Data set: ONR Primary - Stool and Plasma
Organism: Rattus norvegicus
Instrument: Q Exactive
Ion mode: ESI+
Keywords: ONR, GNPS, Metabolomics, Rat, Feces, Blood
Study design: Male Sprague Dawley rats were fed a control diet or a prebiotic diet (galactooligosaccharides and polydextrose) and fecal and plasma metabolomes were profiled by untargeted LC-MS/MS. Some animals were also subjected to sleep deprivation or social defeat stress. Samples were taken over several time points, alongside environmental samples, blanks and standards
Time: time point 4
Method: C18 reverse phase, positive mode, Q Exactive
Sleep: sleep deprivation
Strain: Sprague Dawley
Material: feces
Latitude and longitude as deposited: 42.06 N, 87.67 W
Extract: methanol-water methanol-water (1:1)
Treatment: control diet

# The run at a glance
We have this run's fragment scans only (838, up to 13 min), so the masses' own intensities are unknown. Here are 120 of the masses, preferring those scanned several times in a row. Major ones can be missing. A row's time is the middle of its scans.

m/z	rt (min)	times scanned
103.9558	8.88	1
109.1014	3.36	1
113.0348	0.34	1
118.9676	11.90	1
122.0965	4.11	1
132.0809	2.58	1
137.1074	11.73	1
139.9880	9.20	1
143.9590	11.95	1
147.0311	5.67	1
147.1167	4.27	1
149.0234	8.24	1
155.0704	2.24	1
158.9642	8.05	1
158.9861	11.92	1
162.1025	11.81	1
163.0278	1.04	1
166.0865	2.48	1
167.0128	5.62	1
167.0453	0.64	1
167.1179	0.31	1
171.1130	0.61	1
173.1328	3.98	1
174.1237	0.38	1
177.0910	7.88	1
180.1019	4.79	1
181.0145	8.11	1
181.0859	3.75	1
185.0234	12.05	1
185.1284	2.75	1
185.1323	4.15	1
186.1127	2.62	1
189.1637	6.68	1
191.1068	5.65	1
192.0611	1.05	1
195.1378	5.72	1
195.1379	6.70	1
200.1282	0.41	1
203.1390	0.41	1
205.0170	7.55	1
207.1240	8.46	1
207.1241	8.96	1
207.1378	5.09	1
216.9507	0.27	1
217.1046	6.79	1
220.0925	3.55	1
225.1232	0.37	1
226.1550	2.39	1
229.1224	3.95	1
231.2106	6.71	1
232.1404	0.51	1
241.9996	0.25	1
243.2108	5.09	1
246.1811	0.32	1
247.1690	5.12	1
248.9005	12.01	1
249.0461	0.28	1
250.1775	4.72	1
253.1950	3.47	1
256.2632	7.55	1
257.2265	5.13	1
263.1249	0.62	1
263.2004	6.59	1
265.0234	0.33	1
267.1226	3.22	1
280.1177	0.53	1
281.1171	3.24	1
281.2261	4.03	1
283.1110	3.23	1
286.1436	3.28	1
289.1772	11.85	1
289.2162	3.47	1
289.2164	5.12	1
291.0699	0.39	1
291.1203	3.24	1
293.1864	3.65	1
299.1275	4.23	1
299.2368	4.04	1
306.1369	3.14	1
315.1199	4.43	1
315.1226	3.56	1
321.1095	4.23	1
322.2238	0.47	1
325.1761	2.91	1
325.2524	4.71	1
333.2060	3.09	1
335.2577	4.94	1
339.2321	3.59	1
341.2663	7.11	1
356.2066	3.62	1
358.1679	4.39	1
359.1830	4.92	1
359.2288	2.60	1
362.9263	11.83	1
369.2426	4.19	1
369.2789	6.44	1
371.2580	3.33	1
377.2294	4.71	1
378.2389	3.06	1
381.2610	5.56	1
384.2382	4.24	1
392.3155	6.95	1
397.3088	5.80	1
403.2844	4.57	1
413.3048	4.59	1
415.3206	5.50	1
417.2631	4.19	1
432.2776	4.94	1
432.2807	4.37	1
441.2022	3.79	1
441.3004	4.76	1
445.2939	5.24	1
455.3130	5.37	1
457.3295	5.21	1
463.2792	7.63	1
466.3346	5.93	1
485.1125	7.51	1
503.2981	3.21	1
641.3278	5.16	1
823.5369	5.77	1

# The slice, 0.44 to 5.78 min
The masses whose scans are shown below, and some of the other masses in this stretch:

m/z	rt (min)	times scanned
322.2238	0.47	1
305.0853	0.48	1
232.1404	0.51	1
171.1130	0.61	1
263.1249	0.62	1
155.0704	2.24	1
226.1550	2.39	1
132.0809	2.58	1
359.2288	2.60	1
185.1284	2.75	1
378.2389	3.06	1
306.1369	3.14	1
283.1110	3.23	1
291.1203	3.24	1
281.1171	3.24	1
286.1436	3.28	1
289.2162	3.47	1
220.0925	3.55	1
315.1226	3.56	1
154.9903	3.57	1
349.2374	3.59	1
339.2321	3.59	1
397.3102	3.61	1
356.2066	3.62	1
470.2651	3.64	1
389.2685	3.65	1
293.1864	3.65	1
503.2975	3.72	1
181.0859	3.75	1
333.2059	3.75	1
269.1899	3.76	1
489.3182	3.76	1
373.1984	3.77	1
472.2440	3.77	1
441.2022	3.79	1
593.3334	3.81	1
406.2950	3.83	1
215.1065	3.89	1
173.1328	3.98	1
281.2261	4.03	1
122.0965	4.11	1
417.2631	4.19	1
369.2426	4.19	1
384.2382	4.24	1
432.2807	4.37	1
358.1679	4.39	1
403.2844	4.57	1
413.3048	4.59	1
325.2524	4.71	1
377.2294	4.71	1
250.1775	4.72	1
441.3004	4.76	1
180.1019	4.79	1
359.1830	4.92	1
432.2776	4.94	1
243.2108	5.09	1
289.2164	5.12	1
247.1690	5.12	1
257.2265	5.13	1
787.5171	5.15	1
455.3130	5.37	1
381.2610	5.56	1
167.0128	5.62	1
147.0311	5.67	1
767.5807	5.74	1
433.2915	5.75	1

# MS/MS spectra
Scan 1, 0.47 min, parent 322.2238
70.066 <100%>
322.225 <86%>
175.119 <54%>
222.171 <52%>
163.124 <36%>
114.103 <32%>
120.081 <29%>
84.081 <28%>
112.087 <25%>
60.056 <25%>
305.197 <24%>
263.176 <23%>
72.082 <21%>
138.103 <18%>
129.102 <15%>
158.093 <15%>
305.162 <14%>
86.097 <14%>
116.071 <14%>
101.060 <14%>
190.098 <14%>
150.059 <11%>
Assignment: Losses from the precursor: NH3 to 305.197. Fragments with one fitting formula: 163.124 C10H15N2+, 158.093 C6H12N3O2+, 138.103 C7H12N3+, 129.102 C6H13N2O+, 120.081 C8H10N+, 116.071 C5H10NO2+, 114.103 C5H12N3+, 112.087 C5H10N3+, 101.060 C5H9O2+, 86.097 C5H12N+, 84.081 C5H10N+. Possible markers: 120.081 (phenylalanine immonium), 84.081 (lysine or pipecolate immonium). Formula: undetermined. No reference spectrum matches.

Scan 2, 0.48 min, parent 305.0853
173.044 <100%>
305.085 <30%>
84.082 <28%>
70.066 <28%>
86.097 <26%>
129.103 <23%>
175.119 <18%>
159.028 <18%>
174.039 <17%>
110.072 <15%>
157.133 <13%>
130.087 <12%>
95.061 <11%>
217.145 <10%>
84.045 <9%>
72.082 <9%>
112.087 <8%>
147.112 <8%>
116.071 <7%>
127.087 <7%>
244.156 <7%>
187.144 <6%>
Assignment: Tentative composition C11H14N4NaO5+. The call may need more than this one scan. Estimated probability 0.56.
Peak formulas, by exact mass:
- 70.066 = C4H8N+
- 72.082 = C4H10N+
- 84.045 = C4H6NO+
- 84.082 = C5H10N+
- 86.097 = C5H12N+
- 95.061 = C5H7N2+
- 110.072 = C5H8N3+
- 112.087 = C5H10N3+
- 116.071 = C5H10NO2+
- 127.087 = C6H11N2O+
- 130.087 = C6H12NO2+
- 159.028 = C5H4N4NaO+
- 173.044 = C6H6N4NaO+
- 174.039 = C6H8NO5+
- 305.085 = C11H14N4NaO5+ precursor

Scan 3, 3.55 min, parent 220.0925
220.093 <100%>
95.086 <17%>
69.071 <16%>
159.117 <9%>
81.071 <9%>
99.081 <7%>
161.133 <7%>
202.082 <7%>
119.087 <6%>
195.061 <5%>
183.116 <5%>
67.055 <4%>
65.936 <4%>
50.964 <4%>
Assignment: Losses from the precursor: H2O to 202.082. Fragments with one fitting formula: 159.117 C12H15+. Formula: undetermined. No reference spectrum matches.

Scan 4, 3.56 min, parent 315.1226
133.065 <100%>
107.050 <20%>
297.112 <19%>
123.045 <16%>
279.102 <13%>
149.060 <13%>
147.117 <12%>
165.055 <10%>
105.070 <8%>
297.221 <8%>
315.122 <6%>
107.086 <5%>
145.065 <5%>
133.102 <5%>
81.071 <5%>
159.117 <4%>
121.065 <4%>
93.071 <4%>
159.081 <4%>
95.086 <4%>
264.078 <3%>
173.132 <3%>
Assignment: Likely formula C18H18O5 ([M+H]+, ion C18H19O5+). Estimated probability 0.95.
Peak formulas, by exact mass:
- 81.071 = C6H9+
- 105.070 = C8H9+
- 107.050 = C7H7O+
- 107.086 = C8H11+
- 123.045 = C7H7O2+
- 133.065 = C9H9O+
- 133.102 = C10H13+
- 145.065 = C10H9O+
- 147.117 = C11H15+
- 149.060 = C9H9O2+
- 159.117 = C12H15+
- 165.055 = C9H9O3+
- 279.102 = C18H15O3+
- 297.112 = C18H17O4+
- 315.122 = C18H19O5+ precursor
Possible structures for C18H18O5 [M+H]+ (probability):
- 5-Hydroxyenterolactone, O=C1OCC(Cc2cccc(O)c2)C1Cc1cc(O)cc(O)c1 (0.26)
- 4'-Hydroxyenterolactone, O=C1OCC(Cc2ccc(O)c(O)c2)C1Cc1cccc(O)c1 (0.10)
- 4-Hydroxyenterolactone, O=C1OCC(Cc2cccc(O)c2)C1Cc1ccc(O)c(O)c1 (0.08)
- 6'-Hydroxyenterolactone, O=C1OCC(Cc2cc(O)ccc2O)C1Cc1cccc(O)c1 (0.04)
- 6-Hydroxyenterolactone, O=C1OCC(Cc2cccc(O)c2)C1Cc1cc(O)ccc1O (0.04)
- not listed (0.48)

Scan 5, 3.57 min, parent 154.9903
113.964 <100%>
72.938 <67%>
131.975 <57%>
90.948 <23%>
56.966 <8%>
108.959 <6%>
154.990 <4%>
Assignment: Likely inorganic or metal-containing ion. Estimated probability 0.80.

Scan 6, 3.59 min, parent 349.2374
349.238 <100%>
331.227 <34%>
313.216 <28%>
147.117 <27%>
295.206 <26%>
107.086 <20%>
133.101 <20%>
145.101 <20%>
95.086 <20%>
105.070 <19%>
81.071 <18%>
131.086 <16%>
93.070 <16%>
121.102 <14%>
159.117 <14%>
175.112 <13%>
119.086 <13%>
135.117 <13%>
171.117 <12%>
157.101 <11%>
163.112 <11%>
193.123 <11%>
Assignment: [M+H]+ of C21H32O4; a weak lead is Alfadolone, CC12CC(=O)C3C(CCC4CC(O)CCC43C)C1CCC2C(=O)CO or something close to it. Estimated probability 0.69.
Peak formulas, by exact mass:
- 81.071 = C6H9+
- 93.070 = C7H9+
- 95.086 = C7H11+
- 105.070 = C8H9+
- 107.086 = C8H11+
- 119.086 = C9H11+
- 121.102 = C9H13+
- 131.086 = C10H11+
- 133.101 = C10H13+
- 135.117 = C10H15+
- 145.101 = C11H13+
- 147.117 = C11H15+
- 157.101 = C12H13+
- 159.117 = C12H15+
- 163.112 = C11H15O+
- 171.117 = C13H15+
- 175.112 = C12H15O+
- 193.123 = C12H17O2+
- 295.206 = C21H27O+
- 313.216 = C21H29O2+
- 331.227 = C21H31O3+
- 349.238 = C21H33O4+ precursor
Possible structures for C21H32O4 [M+H]+ (probability):
- Alfadolone, CC12CC(=O)C3C(CCC4CC(O)CCC43C)C1CCC2C(=O)CO (0.30)
- CC(=O)C1(O)CCC2C3CCC4CC(O)CCC4(C)C3C(=O)CC21C (0.20)
- CC(=O)C1CCC2C3CCC4CC(O)C(O)CC4(C)C3C(=O)CC12C (0.07)
- not listed (0.43)

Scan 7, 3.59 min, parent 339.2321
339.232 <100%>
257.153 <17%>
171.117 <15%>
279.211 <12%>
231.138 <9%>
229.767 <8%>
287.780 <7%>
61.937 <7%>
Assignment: Tentative composition C23H31O2+. A better scan would help confirm this.

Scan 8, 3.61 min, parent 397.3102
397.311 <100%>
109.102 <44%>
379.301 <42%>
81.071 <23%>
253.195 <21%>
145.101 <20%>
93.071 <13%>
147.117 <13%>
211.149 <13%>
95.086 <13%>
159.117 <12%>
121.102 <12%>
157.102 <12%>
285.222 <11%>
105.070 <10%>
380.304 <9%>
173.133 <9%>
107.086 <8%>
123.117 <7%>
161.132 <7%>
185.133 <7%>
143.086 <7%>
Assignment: Losses from the precursor: H2O to 379.301. Fragments with one fitting formula: 173.133 C13H17+, 161.132 C12H17+, 159.117 C12H15+, 157.102 C12H13+, 147.117 C11H15+, 145.101 C11H13+, 143.086 C11H11+, 123.117 C9H15+, 121.102 C9H13+, 109.102 C8H13+, 107.086 C8H11+, 105.070 C8H9+, 95.086 C7H11+. Formula: undetermined. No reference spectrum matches.

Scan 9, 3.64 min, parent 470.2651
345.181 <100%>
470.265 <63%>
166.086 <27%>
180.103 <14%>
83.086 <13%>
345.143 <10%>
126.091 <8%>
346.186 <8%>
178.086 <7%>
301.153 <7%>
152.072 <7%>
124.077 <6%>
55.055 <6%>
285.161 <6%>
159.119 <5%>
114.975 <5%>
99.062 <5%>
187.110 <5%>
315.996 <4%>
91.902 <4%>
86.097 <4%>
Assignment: Tentative composition C26H36N3O5+. Possibly formed in the source. Estimated probability 0.90.
Peak formulas, by exact mass:
- 55.055 = C4H7+
- 83.086 = C6H11+
- 86.097 = C5H12N+
- 124.077 = C7H10NO+
- 126.091 = C7H12NO+
- 152.072 = C8H10NO2+
- 166.086 = C9H12NO2+
- 178.086 = C10H12NO2+
- 180.103 = C10H14NO2+
- 285.161 = C17H21N2O2+
- 345.181 = C19H25N2O4+
- 470.265 = C26H36N3O5+ precursor

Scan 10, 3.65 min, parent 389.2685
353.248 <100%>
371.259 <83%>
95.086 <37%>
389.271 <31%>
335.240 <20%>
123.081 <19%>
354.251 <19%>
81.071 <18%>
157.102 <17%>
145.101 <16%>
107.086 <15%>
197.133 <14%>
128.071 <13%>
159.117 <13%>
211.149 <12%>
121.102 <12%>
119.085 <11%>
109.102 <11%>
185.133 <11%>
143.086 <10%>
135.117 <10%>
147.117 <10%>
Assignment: Likely formula C24H40O6 ([M+H-2H2O]+, ion C24H37O4+). Estimated probability 0.80.
Peak formulas, by exact mass:
- 81.071 = C6H9+
- 95.086 = C7H11+
- 107.086 = C8H11+
- 109.102 = C8H13+
- 119.085 = C9H11+
- 121.102 = C9H13+
- 123.081 = C8H11O+
- 135.117 = C10H15+
- 143.086 = C11H11+
- 145.101 = C11H13+
- 147.117 = C11H15+
- 157.102 = C12H13+
- 159.117 = C12H15+
- 185.133 = C14H17+
- 197.133 = C15H17+
- 211.149 = C16H19+
- 353.248 = C24H33O2+
- 371.259 = C24H35O3+
- 389.271 = C24H37O4+ precursor
Possible structures (probability):
- 3beta,7alpha,12alpha-Trihydroxychol-5-en-24-oic Acid, CC(CCC(=O)O)C1CCC2C3C(O)C=C4CC(O)CCC4(C)C3CC(O)C12C as [M+H-H2O]+ (0.11)
- CC(CCC(=O)O)C1CCC2C3C(O)C(O)C4CC(O)CCC4(C)C3CC(O)C12C as [M+H-2H2O]+ (0.05)
- CC(CCC(=O)O)C1CCC2C3C(=O)C(O)C4CC(O)CCC4(C)C3CCC12C as [M+H-H2O]+ (0.04)
- not listed (0.80)

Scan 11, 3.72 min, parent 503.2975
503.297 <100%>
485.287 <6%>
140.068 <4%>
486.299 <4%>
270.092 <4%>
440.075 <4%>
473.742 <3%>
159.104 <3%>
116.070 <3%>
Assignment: Ion formula C27H44NaO7+; adduct and structure open. A better scan would help confirm this.

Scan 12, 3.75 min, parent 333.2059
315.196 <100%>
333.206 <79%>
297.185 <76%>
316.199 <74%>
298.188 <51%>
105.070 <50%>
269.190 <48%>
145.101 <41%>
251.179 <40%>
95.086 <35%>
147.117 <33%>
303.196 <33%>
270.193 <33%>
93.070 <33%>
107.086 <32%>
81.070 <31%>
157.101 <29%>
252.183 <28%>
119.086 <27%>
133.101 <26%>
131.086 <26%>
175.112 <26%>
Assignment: Likely formula C20H28O4 ([M+H]+, ion C20H29O4+). Estimated probability 0.82.
Peak formulas, by exact mass:
- 81.070 = C6H9+
- 93.070 = C7H9+
- 95.086 = C7H11+
- 105.070 = C8H9+
- 107.086 = C8H11+
- 119.086 = C9H11+
- 131.086 = C10H11+
- 133.101 = C10H13+
- 145.101 = C11H13+
- 147.117 = C11H15+
- 157.101 = C12H13+
- 175.112 = C12H15O+
- 251.179 = C19H23+
- 269.190 = C19H25O+
- 297.185 = C20H25O2+
- 303.196 = C19H27O3+
- 315.196 = C20H27O3+
- 333.206 = C20H29O4+ precursor

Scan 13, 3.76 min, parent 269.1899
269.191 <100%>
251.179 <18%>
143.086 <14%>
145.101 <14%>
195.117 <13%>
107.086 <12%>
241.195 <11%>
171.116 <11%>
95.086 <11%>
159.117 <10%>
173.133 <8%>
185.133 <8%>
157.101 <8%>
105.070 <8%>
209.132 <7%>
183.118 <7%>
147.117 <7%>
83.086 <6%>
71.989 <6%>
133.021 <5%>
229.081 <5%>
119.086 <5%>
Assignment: Ion formula C19H25O+; adduct and structure open. Estimated probability 1.00. Class: Steroids and steroid derivatives.
Peak formulas, by exact mass:
- 83.086 = C6H11+
- 95.086 = C7H11+
- 105.070 = C8H9+
- 107.086 = C8H11+
- 119.086 = C9H11+
- 143.086 = C11H11+
- 145.101 = C11H13+
- 147.117 = C11H15+
- 157.101 = C12H13+
- 159.117 = C12H15+
- 171.116 = C13H15+
- 173.133 = C13H17+
- 183.118 = C14H15+
- 185.133 = C14H17+
- 195.117 = C15H15+
- 209.132 = C16H17+
- 241.195 = C18H25+
- 269.191 = C19H25O+ precursor
Possible structures (probability):
- 11-Ketoandrosterone, CC12CC(=O)C3C(CCC4CC(O)CCC43C)C1CCC2=O as [M+H-2H2O]+ (0.25)
- CC1=CC2CC(C)C3CCC(C)C4=C3C(OC4=O)C2(C)C1 as [M+H-H2O]+ (0.05)
- 7a hydroxy dhea, CC12CCC3C(C(O)C=C4CC(O)CCC43C)C1CCC2=O as [M+H-2H2O]+ (0.04)
- not listed (0.66)

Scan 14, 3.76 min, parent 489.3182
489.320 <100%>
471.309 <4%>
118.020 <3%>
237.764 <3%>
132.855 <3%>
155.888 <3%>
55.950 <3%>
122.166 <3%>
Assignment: Tentative composition C27H46NaO6+. A better scan would help confirm this.

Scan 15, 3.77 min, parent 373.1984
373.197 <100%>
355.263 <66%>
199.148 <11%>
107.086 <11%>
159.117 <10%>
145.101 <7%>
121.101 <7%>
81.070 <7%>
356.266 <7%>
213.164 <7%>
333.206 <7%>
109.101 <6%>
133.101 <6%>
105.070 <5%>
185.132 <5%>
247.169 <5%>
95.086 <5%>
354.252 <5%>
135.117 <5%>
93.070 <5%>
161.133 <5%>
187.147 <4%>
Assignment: Fragments with one fitting formula: 161.133 C12H17+, 159.117 C12H15+, 145.101 C11H13+, 135.117 C10H15+, 133.101 C10H13+, 121.101 C9H13+, 109.101 C8H13+, 107.086 C8H11+, 105.070 C8H9+, 95.086 C7H11+, 93.070 C7H9+, 81.070 C6H9+. Formula: undetermined. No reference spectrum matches.

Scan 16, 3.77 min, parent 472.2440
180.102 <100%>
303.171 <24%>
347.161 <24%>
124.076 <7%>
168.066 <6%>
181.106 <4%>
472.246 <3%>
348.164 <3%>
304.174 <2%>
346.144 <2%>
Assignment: Tentative composition C25H34N3O6+. This ion alone may not settle the call. Estimated probability 0.50.
Peak formulas, by exact mass:
- 124.076 = C7H10NO+
- 168.066 = C8H10NO3+
- 180.102 = C10H14NO2+
- 303.171 = C17H23N2O3+
- 347.161 = C18H23N2O5+
- 472.246 = C25H34N3O6+ precursor

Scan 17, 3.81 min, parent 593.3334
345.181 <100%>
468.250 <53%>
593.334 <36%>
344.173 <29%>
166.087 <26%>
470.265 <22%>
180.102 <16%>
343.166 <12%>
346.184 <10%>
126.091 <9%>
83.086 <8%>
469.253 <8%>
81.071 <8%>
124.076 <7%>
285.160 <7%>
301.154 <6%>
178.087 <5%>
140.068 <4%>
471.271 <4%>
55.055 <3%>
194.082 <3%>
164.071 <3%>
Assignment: [M+H]+ of C33H44N4O6; best candidate, uncertain: Urobilinogen, CCC1=C(C)C(Cc2[nH]c(Cc3[nH]c(CC4NC(=O)C(C)=C4CC)c(C)c3CCC(=O)O)c(CCC(=O)O)c2C)NC1=O. Estimated probability 0.54.
Peak formulas, by exact mass:
- 81.071 = C6H9+
- 83.086 = C6H11+
- 124.076 = C7H10NO+
- 126.091 = C7H12NO+
- 166.087 = C9H12NO2+
- 178.087 = C10H12NO2+
- 180.102 = C10H14NO2+
- 285.160 = C17H21N2O2+
- 301.154 = C17H21N2O3+
- 343.166 = C19H23N2O4+
- 344.173 = C19H24N2O4+•
- 345.181 = C19H25N2O4+
- 468.250 = C26H34N3O5+
- 470.265 = C26H36N3O5+
- 593.334 = C33H45N4O6+ precursor
Possible structures for C33H44N4O6 [M+H]+ (probability):
- Urobilinogen, CCC1=C(C)C(Cc2[nH]c(Cc3[nH]c(CC4NC(=O)C(C)=C4CC)c(C)c3CCC(=O)O)c(CCC(=O)O)c2C)NC1=O (0.54)
- not listed (0.46)

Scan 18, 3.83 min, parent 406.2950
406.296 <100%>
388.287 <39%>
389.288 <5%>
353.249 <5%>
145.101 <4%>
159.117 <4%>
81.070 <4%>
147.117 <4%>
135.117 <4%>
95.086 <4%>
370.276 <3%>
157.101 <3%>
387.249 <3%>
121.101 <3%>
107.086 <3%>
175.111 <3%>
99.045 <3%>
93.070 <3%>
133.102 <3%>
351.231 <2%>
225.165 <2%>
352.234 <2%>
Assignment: Ion formula C24H40NO4+; adduct and structure open.

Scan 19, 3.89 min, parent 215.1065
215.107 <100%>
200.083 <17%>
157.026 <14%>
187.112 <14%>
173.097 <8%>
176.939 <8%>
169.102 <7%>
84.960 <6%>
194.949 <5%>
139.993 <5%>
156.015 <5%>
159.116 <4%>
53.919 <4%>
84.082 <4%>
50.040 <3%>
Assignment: Losses from the precursor: CO to 187.112, C2H2O to 173.097, CH2O2 to 169.102. Fragments with one fitting formula: 169.102 C13H13+. Formula: undetermined. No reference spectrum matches.

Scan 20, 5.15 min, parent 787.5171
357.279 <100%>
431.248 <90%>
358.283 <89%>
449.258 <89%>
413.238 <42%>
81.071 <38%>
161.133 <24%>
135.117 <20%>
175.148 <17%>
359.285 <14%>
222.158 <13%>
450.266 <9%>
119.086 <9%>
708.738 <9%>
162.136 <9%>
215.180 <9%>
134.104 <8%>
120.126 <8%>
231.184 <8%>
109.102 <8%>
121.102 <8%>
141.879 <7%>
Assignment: Fragments with one fitting formula: 161.133 C12H17+, 135.117 C10H15+, 121.102 C9H13+, 119.086 C9H11+, 109.102 C8H13+, 81.071 C6H9+. Formula: undetermined. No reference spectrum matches.

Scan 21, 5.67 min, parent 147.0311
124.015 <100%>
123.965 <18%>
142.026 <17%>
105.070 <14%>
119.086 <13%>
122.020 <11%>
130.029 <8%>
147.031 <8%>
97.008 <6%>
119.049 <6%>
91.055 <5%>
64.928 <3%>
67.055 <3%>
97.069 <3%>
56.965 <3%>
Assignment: Formula: undetermined. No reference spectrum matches.

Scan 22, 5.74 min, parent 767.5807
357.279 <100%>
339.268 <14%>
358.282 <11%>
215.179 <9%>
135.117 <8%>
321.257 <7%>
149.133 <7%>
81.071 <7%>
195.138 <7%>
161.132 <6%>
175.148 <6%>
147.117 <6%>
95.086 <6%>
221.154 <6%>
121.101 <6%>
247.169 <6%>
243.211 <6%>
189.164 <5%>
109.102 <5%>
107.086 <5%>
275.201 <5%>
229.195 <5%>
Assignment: [M+H]+ of C48H78O7; a weak lead is CC(CCC(=O)OC1CCC2(C)C(CCC3C2CC(O)C2(C)C(C(C)CCC(=O)O)CCC32)C1)C1CCC2C3CCC4CC(O)CCC4(C)C3CC(O)C12C or something close to it. Estimated probability 0.51.
Peak formulas, by exact mass:
- 81.071 = C6H9+
- 95.086 = C7H11+
- 107.086 = C8H11+
- 109.102 = C8H13+
- 121.101 = C9H13+
- 135.117 = C10H15+
- 147.117 = C11H15+
- 149.133 = C11H17+
- 161.132 = C12H17+
- 175.148 = C13H19+
- 189.164 = C14H21+
- 195.138 = C12H19O2+
- 215.179 = C16H23+
- 221.154 = C14H21O2+
- 229.195 = C17H25+
- 243.211 = C18H27+
- 247.169 = C16H23O2+
- 275.201 = C18H27O2+
- 321.257 = C24H33+
- 339.268 = C24H35O+
- 357.279 = C24H37O2+

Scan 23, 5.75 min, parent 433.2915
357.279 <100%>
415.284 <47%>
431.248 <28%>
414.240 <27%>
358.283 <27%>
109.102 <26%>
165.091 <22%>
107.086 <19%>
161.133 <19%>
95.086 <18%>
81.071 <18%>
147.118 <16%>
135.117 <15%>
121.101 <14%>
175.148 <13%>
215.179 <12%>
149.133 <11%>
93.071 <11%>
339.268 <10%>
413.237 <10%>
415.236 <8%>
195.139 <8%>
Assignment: Tentative composition C24H42NaO5+. This ion alone may not settle the call. Estimated probability 0.55.
Peak formulas, by exact mass:
- 81.071 = C6H9+
- 93.071 = C7H9+
- 95.086 = C7H11+
- 107.086 = C8H11+
- 109.102 = C8H13+
- 121.101 = C9H13+
- 135.117 = C10H15+
- 147.118 = C11H15+
- 149.133 = C11H17+
- 161.133 = C12H17+
- 165.091 = C10H13O2+
- 175.148 = C13H19+
- 195.139 = C12H19O2+
- 215.179 = C16H23+
- 339.268 = C24H35O+
- 357.279 = C24H37O2+
- 415.284 = C24H40NaO4+

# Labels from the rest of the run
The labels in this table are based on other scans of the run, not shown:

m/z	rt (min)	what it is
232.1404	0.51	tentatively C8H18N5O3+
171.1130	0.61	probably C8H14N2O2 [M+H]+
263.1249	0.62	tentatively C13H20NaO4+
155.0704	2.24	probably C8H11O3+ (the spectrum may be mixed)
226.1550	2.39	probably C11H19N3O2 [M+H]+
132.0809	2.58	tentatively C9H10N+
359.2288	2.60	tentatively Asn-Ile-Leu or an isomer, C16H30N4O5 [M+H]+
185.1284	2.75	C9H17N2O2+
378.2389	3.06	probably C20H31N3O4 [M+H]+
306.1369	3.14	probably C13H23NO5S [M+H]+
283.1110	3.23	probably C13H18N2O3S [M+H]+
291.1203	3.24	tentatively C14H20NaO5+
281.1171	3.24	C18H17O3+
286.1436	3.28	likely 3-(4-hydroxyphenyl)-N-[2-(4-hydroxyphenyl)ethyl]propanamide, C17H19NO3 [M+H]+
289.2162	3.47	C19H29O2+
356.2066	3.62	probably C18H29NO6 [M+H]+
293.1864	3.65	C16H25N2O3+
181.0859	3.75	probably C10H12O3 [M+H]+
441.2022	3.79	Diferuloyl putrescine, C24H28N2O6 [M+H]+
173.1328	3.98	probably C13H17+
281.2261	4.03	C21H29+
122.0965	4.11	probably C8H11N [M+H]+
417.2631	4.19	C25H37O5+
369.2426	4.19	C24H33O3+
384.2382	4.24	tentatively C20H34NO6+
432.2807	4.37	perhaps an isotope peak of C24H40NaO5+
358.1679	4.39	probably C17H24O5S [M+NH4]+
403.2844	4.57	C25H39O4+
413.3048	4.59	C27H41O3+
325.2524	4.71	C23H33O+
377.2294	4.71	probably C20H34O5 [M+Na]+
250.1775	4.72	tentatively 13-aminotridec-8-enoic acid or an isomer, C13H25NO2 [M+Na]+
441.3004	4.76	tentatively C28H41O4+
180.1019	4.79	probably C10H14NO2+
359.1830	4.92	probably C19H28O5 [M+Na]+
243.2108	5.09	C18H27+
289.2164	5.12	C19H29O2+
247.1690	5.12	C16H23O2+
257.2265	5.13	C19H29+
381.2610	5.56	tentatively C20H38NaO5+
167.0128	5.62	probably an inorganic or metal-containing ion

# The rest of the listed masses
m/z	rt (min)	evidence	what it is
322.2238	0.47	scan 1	not assigned
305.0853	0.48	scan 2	tentatively C11H14N4NaO5+
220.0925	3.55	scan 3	not assigned
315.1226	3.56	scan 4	probably C18H18O5 [M+H]+
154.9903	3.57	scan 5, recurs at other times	probably an inorganic or metal-containing ion (perhaps background, or a peak's tail)
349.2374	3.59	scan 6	tentatively Alfadolone or an isomer, C21H32O4 [M+H]+
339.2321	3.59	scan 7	tentatively C23H31O2+
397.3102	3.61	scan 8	not assigned
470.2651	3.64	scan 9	tentatively C26H36N3O5+
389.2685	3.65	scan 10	probably C24H40O6 [M+H-2H2O]+
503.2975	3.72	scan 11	probably C27H44NaO7+
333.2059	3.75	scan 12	probably C20H28O4 [M+H]+
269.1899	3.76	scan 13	C19H25O+
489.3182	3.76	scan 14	tentatively C27H46NaO6+
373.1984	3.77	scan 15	not assigned
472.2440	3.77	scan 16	tentatively C25H34N3O6+
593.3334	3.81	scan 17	tentatively Urobilinogen, C33H44N4O6 [M+H]+
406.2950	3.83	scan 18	probably C24H40NO4+
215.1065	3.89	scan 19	not assigned
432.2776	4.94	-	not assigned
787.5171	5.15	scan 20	not assigned
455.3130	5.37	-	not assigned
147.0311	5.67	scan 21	not assigned
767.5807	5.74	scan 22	tentatively CC(CCC(=O)OC1CCC2(C)C(CCC3C2CC(O)C2(C)C(C(C)CCC(=O)O)CCC32)C1)C1CCC2C3CCC4CC(O)CCC4(C)C3CC(O)C12C or an isomer, C48H78O7 [M+H]+
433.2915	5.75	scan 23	tentatively C24H42NaO5+